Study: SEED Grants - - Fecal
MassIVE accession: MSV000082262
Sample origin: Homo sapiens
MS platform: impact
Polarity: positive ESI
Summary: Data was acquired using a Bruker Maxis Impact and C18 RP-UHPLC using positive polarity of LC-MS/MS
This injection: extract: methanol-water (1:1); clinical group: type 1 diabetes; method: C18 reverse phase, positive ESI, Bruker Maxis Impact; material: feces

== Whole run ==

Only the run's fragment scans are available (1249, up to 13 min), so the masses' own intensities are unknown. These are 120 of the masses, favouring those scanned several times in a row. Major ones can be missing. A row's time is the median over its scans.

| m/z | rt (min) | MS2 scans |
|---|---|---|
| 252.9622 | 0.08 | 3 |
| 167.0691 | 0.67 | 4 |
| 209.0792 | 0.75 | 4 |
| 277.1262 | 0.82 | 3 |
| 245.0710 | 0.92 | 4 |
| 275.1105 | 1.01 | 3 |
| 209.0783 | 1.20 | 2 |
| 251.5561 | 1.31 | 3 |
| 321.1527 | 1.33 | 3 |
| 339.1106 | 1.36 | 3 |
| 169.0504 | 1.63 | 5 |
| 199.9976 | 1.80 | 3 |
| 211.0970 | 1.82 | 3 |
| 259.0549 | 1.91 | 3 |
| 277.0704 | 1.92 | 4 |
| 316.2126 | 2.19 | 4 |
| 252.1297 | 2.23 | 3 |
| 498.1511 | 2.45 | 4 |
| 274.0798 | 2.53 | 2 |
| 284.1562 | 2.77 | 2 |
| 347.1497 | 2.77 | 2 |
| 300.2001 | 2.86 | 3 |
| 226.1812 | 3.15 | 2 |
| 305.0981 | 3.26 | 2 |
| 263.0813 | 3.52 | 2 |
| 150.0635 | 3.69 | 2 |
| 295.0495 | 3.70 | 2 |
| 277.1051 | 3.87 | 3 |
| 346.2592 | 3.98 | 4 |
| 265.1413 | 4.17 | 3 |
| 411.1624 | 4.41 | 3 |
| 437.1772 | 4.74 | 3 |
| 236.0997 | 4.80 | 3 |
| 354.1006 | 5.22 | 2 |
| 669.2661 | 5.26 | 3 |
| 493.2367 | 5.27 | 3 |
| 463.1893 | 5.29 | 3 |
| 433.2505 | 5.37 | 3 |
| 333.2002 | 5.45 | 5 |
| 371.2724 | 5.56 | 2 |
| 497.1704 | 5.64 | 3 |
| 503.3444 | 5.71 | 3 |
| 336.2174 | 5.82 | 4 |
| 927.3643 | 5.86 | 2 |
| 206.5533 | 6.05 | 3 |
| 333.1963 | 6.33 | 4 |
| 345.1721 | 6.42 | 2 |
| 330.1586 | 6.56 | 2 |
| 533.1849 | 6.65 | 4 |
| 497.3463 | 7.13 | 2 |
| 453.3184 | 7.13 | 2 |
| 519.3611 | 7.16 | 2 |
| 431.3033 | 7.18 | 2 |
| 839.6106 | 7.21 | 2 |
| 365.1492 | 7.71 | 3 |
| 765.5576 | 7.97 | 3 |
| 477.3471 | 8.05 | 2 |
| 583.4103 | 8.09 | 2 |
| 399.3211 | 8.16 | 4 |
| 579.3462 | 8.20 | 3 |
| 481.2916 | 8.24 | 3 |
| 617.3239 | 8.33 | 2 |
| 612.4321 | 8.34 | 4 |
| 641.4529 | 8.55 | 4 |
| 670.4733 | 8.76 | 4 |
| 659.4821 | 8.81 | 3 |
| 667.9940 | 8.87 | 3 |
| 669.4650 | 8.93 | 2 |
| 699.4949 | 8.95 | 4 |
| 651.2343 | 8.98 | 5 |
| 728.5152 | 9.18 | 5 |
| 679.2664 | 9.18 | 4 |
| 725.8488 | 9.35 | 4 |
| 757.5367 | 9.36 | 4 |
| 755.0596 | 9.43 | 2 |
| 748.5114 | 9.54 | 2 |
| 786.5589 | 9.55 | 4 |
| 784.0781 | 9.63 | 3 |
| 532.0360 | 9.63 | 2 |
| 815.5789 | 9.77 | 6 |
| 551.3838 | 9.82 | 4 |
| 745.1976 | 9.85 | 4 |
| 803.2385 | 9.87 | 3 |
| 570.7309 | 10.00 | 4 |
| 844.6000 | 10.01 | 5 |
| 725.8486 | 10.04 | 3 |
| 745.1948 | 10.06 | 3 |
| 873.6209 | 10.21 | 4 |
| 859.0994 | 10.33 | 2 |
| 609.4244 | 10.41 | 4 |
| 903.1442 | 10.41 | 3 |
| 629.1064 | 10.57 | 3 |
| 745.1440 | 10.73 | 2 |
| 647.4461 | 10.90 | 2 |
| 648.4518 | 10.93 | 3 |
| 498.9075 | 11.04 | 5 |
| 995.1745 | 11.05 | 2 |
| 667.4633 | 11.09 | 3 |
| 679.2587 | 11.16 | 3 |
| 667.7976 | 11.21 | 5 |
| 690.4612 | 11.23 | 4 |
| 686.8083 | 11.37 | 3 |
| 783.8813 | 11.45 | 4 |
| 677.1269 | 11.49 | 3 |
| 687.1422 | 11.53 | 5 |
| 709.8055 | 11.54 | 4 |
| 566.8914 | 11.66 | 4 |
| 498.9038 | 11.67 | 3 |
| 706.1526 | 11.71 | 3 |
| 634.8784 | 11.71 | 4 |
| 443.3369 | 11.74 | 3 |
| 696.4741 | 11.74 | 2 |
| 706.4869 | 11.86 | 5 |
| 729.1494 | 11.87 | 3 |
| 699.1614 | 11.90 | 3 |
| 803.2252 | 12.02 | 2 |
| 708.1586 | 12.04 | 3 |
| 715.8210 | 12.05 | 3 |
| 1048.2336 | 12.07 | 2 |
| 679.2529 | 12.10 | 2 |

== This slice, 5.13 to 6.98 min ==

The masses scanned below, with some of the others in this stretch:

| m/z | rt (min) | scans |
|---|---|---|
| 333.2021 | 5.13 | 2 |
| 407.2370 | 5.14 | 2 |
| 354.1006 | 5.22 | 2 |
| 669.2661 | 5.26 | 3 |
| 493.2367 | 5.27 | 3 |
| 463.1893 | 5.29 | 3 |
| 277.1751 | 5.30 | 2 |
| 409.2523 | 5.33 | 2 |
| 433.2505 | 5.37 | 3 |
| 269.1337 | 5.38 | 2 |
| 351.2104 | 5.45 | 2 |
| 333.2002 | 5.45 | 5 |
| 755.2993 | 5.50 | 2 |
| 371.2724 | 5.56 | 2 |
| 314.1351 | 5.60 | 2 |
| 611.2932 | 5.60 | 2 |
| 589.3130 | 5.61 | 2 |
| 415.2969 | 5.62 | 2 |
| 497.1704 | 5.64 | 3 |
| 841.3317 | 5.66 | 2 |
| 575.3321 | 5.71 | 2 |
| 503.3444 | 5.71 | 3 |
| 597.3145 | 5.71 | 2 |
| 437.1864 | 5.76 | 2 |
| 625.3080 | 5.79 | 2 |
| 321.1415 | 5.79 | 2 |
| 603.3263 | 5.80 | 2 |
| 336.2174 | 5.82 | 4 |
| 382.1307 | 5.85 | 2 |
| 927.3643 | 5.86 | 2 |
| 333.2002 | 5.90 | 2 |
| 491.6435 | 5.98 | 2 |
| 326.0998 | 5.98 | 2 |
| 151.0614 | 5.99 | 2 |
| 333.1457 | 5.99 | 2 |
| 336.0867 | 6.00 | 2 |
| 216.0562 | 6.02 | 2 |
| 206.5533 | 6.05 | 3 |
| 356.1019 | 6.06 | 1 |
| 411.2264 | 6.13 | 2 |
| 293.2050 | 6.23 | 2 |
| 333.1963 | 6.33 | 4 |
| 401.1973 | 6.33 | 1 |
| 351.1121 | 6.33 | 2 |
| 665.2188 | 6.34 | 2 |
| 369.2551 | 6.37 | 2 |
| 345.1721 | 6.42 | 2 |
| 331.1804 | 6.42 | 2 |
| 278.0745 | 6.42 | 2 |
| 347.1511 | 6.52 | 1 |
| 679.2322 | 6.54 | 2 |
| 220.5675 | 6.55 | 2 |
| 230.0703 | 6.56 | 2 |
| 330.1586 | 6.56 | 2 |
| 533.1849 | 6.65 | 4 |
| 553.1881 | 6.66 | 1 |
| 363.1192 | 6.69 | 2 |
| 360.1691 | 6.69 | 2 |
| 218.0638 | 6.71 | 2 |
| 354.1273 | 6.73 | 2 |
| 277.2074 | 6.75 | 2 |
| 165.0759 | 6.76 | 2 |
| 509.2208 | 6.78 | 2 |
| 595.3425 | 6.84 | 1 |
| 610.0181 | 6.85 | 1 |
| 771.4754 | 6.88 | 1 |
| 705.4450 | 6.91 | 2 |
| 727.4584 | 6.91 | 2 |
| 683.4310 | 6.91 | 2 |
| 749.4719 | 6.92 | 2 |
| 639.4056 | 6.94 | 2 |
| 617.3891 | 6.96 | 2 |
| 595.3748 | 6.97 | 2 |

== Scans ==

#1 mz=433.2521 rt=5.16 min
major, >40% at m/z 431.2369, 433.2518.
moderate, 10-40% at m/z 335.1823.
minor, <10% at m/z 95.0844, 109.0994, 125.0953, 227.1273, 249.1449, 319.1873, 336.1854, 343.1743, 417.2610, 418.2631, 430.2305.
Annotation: Candidate ion formulas, none certain: C20H37N2O8+, score 0.24. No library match.

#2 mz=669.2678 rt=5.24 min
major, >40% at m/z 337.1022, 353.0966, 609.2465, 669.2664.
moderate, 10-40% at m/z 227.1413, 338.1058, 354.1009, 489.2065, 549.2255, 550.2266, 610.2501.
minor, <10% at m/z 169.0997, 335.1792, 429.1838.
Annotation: Tentative composition C30H46NaO15+. A better scan would help confirm this. (p = 0.66).
Annotated peaks: 489.2065: C24H34NaO9+; 549.2255: C26H38NaO11+; 609.2465: C28H42NaO13+ (C2H4O2 lost); 669.2664: C30H46NaO15+ (precursor)

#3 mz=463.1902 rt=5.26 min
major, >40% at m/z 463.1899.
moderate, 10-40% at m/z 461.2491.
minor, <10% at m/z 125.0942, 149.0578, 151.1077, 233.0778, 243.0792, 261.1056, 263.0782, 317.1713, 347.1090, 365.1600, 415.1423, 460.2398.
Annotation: Tentative composition C22H32NaO9+. A better scan would help confirm this.

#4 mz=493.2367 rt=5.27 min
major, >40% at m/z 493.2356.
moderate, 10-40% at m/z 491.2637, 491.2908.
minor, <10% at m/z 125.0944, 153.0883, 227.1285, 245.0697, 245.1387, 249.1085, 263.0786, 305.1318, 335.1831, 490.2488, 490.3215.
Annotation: Tentative composition C24H38NaO9+. Another ion of the same compound would help confirm this.

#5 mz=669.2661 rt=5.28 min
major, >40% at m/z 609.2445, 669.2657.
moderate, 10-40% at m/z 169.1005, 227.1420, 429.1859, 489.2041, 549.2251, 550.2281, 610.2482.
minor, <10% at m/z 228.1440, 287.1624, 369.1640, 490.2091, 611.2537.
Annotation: Tentative composition C30H46NaO15+. A better scan would help confirm this.

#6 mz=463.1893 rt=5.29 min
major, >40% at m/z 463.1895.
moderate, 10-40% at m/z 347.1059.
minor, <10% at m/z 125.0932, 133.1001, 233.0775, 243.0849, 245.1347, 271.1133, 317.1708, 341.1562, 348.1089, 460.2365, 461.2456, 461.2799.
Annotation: Tentative composition C22H32NaO9+. A better scan would help confirm this.

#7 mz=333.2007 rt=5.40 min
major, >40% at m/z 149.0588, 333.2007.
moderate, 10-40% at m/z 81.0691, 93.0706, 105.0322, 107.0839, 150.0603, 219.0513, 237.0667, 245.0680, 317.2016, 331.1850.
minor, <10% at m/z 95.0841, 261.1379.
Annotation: Tentative composition C18H30NaO4+. Another ion of the same compound would help confirm this. (p = 0.80).
Annotated peaks: 93.0706: C7H9+; 333.2007: C18H30NaO4+ (precursor)

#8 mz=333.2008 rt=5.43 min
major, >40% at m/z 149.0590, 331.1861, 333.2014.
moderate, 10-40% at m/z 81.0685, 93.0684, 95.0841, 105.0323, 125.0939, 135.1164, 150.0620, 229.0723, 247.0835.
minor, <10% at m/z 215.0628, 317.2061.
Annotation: Tentative composition C18H30NaO4+. Another ion of the same compound would help confirm this. (p = 0.85).
Annotated peaks: 125.0939: C6H14NaO+; 333.2014: C18H30NaO4+ (precursor)

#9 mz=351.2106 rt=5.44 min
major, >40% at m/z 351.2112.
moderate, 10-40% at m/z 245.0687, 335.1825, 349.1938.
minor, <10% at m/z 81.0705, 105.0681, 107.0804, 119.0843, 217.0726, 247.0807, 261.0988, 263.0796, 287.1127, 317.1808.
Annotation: Low-mass fragments fit 107.0804 C3H11N2O2+. No confident formula. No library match.

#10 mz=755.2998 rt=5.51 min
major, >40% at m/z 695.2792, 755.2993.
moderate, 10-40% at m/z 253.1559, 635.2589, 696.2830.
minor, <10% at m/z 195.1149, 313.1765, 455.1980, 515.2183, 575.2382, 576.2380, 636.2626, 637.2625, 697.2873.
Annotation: Mass differences fit C2H4O2 to 695.2792, C6H12O6 to 575.2382. No confident formula. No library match.

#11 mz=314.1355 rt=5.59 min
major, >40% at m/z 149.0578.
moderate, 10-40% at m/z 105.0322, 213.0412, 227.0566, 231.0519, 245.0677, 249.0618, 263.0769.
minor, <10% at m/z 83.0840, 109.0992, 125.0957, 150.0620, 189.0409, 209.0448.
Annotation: Tentative composition C18H20NO4+. A better scan would help confirm this. (p = 0.59).
Annotated peaks: 83.0840: C6H11+; 105.0322: C7H5O+; 125.0957: C8H13O+

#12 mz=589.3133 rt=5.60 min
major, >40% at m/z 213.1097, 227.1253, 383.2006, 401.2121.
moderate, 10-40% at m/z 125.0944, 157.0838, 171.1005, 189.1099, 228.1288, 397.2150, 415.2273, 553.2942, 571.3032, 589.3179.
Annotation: Mass differences fit H2O to 571.3032, 2 H2O to 553.2942. No confident formula. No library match.

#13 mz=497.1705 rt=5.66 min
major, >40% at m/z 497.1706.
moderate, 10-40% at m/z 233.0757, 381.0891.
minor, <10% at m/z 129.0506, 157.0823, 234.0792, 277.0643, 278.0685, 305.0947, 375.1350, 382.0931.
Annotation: Tentative composition C23H29O12+. The call may need more than this one scan.

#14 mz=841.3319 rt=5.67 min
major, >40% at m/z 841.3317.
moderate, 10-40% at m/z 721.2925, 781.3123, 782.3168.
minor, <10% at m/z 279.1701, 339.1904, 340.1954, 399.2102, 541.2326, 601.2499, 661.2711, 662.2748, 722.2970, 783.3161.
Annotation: Mass differences fit C2H4O2 to 781.3123, C6H12O6 to 661.2711. No confident formula. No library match.

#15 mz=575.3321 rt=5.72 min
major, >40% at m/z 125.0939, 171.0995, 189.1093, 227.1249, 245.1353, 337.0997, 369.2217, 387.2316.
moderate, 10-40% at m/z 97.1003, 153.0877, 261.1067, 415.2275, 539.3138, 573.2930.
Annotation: Mass differences fit 2 H2O to 539.3138. Low-mass fragments fit 97.1003 C7H13+. No confident formula. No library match.

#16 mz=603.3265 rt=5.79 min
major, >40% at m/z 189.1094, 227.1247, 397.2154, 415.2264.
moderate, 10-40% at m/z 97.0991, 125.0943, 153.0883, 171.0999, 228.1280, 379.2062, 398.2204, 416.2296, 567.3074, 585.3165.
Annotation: Mass differences fit H2O to 585.3165, 2 H2O to 567.3074. No confident formula. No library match.

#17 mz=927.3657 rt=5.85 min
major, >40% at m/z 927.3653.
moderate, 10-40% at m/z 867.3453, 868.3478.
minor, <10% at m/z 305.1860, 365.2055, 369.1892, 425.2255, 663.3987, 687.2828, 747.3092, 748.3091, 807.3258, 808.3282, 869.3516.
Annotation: Mass differences fit C2H4O2 to 867.3453, C6H12O6 to 747.3092. No confident formula. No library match.

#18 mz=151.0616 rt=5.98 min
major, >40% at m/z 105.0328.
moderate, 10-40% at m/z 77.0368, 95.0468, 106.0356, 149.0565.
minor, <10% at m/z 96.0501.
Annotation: Ion C6H7N4O+, likely [M+H]+ of C6H6N4O; structure open. A better scan would help confirm this. (p = 0.84)

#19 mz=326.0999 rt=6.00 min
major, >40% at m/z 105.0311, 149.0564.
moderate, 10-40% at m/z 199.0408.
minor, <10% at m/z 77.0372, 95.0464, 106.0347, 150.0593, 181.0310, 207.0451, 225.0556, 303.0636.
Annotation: No confident formula. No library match.

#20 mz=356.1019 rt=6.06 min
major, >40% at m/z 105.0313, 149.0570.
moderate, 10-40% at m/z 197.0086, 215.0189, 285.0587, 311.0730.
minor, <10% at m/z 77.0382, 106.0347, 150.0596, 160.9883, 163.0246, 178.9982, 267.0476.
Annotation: Candidate ion formulas, none certain: C16H17F3N3OS+, score 0.89. If right, neutral C16H16F3N3OS, [M+H]+. If C16H17F3N3OS+: assigned product ions: 285.0587 C14H12F3OS+, 267.0476 C14H10F3S+, 160.9883 C6H3F2OS+, 149.0570 C7H8F3+. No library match.

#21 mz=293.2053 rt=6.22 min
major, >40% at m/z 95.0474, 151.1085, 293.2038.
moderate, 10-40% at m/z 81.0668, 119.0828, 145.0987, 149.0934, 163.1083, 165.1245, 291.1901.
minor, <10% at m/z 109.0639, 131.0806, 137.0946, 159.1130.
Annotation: Candidate ion formulas, none certain: C13H29N2O5+, score 0.36. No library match.

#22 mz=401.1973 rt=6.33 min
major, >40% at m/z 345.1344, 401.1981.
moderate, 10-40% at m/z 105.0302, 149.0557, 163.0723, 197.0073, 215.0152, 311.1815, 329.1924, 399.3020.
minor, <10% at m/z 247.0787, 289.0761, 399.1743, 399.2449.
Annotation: Mass differences fit C4H8 to 345.1344. No confident formula. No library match.

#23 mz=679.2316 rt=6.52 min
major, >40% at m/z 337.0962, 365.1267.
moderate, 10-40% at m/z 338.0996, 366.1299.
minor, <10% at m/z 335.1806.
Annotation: Candidate ion formulas, none certain: C43H35O8+, score 0.09. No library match.

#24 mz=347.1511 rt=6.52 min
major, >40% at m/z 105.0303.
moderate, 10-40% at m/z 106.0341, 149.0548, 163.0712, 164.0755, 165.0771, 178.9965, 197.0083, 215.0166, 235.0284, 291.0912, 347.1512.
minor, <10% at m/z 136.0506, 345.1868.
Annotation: Tentative composition C19H23O6+. The call may need more than this one scan. Much of the strong signal is not assigned to this ion.

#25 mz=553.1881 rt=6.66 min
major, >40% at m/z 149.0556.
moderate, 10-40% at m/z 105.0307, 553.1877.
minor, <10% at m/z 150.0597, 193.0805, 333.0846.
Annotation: Candidate ion formulas, none certain: C25H34ClN4O6S+, score 0.11. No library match.

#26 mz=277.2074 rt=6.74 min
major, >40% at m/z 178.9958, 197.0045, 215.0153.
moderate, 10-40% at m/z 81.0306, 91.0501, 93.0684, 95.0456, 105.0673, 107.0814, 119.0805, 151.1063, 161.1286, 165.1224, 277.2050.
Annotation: No confident formula. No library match.

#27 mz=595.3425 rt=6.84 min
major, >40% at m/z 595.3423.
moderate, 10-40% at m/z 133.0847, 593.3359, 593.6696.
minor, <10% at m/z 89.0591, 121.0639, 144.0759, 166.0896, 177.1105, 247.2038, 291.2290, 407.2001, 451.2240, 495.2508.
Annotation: Low-mass fragments fit 89.0591 C4H9O2+. Possible markers: 89.0591 (polyethylene glycol unit). No confident formula. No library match.

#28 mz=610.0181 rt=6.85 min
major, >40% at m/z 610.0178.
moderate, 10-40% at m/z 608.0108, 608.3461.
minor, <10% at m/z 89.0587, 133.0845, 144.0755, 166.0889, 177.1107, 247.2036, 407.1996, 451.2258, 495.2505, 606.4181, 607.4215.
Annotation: Low-mass fragments fit 144.0755 C5H10N3O2+, 89.0587 C4H9O2+. Possible markers: 89.0587 (polyethylene glycol unit). No confident formula. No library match.

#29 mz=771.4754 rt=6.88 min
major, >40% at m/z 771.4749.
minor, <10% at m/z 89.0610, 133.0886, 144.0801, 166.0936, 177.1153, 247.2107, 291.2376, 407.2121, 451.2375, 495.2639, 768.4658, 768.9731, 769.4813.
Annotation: Low-mass fragments fit 89.0610 C4H9O2+. Possible markers: 89.0610 (polyethylene glycol unit). No confident formula. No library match.

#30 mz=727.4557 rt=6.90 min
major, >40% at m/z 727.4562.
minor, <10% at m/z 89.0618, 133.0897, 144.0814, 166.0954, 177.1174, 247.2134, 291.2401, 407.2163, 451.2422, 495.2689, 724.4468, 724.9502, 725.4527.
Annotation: Tentative composition C37H68NaO12+. Another ion of the same compound would help confirm this.

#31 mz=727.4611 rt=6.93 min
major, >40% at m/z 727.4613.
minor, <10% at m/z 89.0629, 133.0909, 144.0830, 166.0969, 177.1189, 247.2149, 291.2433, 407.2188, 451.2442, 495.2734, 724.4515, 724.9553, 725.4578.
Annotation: Tentative composition C37H68NaO12+. Another ion of the same compound would help confirm this.

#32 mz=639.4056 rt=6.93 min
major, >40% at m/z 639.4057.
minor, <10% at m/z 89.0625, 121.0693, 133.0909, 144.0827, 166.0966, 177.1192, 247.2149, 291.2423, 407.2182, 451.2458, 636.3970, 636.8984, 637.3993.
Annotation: Tentative composition C33H60NaO10+. Another ion of the same compound would help confirm this.

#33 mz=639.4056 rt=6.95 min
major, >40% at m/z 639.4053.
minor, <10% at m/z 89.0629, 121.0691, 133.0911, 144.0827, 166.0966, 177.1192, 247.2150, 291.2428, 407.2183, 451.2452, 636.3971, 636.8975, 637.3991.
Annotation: Composition C33H60NaO10+; not identified further. Another ion of the same compound would help confirm this.

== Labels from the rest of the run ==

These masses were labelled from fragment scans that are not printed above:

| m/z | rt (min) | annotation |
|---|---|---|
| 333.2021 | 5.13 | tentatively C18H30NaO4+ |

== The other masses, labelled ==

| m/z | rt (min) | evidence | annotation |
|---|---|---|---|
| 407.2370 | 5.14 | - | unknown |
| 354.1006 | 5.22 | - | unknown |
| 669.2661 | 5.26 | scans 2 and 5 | tentatively C30H46NaO15+ |
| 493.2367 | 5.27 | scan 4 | tentatively C24H38NaO9+ |
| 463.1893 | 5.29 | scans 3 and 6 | tentatively C22H32NaO9+ |
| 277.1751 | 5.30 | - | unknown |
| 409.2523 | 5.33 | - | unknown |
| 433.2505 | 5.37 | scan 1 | unknown |
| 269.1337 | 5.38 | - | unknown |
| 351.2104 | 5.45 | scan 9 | unknown |
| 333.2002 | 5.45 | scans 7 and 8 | tentatively C18H30NaO4+ |
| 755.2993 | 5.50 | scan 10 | unknown |
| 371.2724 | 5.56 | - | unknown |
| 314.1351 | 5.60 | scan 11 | tentatively C18H20NO4+ |
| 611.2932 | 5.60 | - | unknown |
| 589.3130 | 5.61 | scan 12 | unknown |
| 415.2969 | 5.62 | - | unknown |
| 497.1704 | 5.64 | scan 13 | tentatively C23H29O12+ |
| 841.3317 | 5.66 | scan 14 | unknown |
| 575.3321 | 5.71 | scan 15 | unknown |
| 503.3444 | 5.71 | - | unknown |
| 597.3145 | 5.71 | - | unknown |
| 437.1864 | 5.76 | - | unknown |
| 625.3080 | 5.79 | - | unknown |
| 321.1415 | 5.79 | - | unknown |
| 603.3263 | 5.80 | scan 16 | unknown |
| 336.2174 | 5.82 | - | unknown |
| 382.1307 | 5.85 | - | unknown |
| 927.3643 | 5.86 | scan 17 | unknown |
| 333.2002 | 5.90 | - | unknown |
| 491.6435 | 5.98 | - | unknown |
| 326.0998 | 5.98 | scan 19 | unknown |
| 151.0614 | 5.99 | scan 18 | probably C6H6N4O [M+H]+ |
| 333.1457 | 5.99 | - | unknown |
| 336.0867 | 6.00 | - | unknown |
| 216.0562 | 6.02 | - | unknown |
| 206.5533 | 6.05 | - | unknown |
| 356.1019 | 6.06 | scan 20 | unknown |
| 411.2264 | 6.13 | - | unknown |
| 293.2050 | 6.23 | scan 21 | unknown |
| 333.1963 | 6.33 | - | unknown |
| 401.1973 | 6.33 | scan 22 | unknown |
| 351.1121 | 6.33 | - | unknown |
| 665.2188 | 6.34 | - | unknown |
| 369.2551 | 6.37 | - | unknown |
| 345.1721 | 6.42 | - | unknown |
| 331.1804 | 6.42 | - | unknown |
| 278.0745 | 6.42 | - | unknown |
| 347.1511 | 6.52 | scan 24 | tentatively C19H23O6+ (the spectrum may be mixed) |
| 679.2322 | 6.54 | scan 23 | unknown |
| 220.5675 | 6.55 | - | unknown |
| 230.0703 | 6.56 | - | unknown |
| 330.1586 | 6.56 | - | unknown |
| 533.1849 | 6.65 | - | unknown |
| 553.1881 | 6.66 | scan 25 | unknown |
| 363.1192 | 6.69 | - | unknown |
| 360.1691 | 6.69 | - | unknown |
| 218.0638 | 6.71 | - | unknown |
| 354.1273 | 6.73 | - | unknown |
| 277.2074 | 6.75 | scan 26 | unknown |
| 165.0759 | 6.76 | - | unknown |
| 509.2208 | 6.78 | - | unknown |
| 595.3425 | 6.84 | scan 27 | unknown |
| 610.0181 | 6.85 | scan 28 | unknown |
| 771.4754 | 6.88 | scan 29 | unknown |
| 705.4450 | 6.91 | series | likely an ethoxylated polymer, one of a series 44.026 Da apart in neutral mass |
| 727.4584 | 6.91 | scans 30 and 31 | tentatively C37H68NaO12+, in a PEG-type series, so probably a contaminant |
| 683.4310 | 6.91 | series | likely an ethoxylated polymer, one of a series 44.026 Da apart in neutral mass |
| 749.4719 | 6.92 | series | likely an ethoxylated polymer, one of a series 44.026 Da apart in neutral mass |
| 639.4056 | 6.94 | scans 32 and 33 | tentatively C33H60NaO10+, in a PEG-type series, so probably a contaminant |
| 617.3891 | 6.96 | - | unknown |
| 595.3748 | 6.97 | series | likely an ethoxylated polymer, one of a series 44.026 Da apart in neutral mass |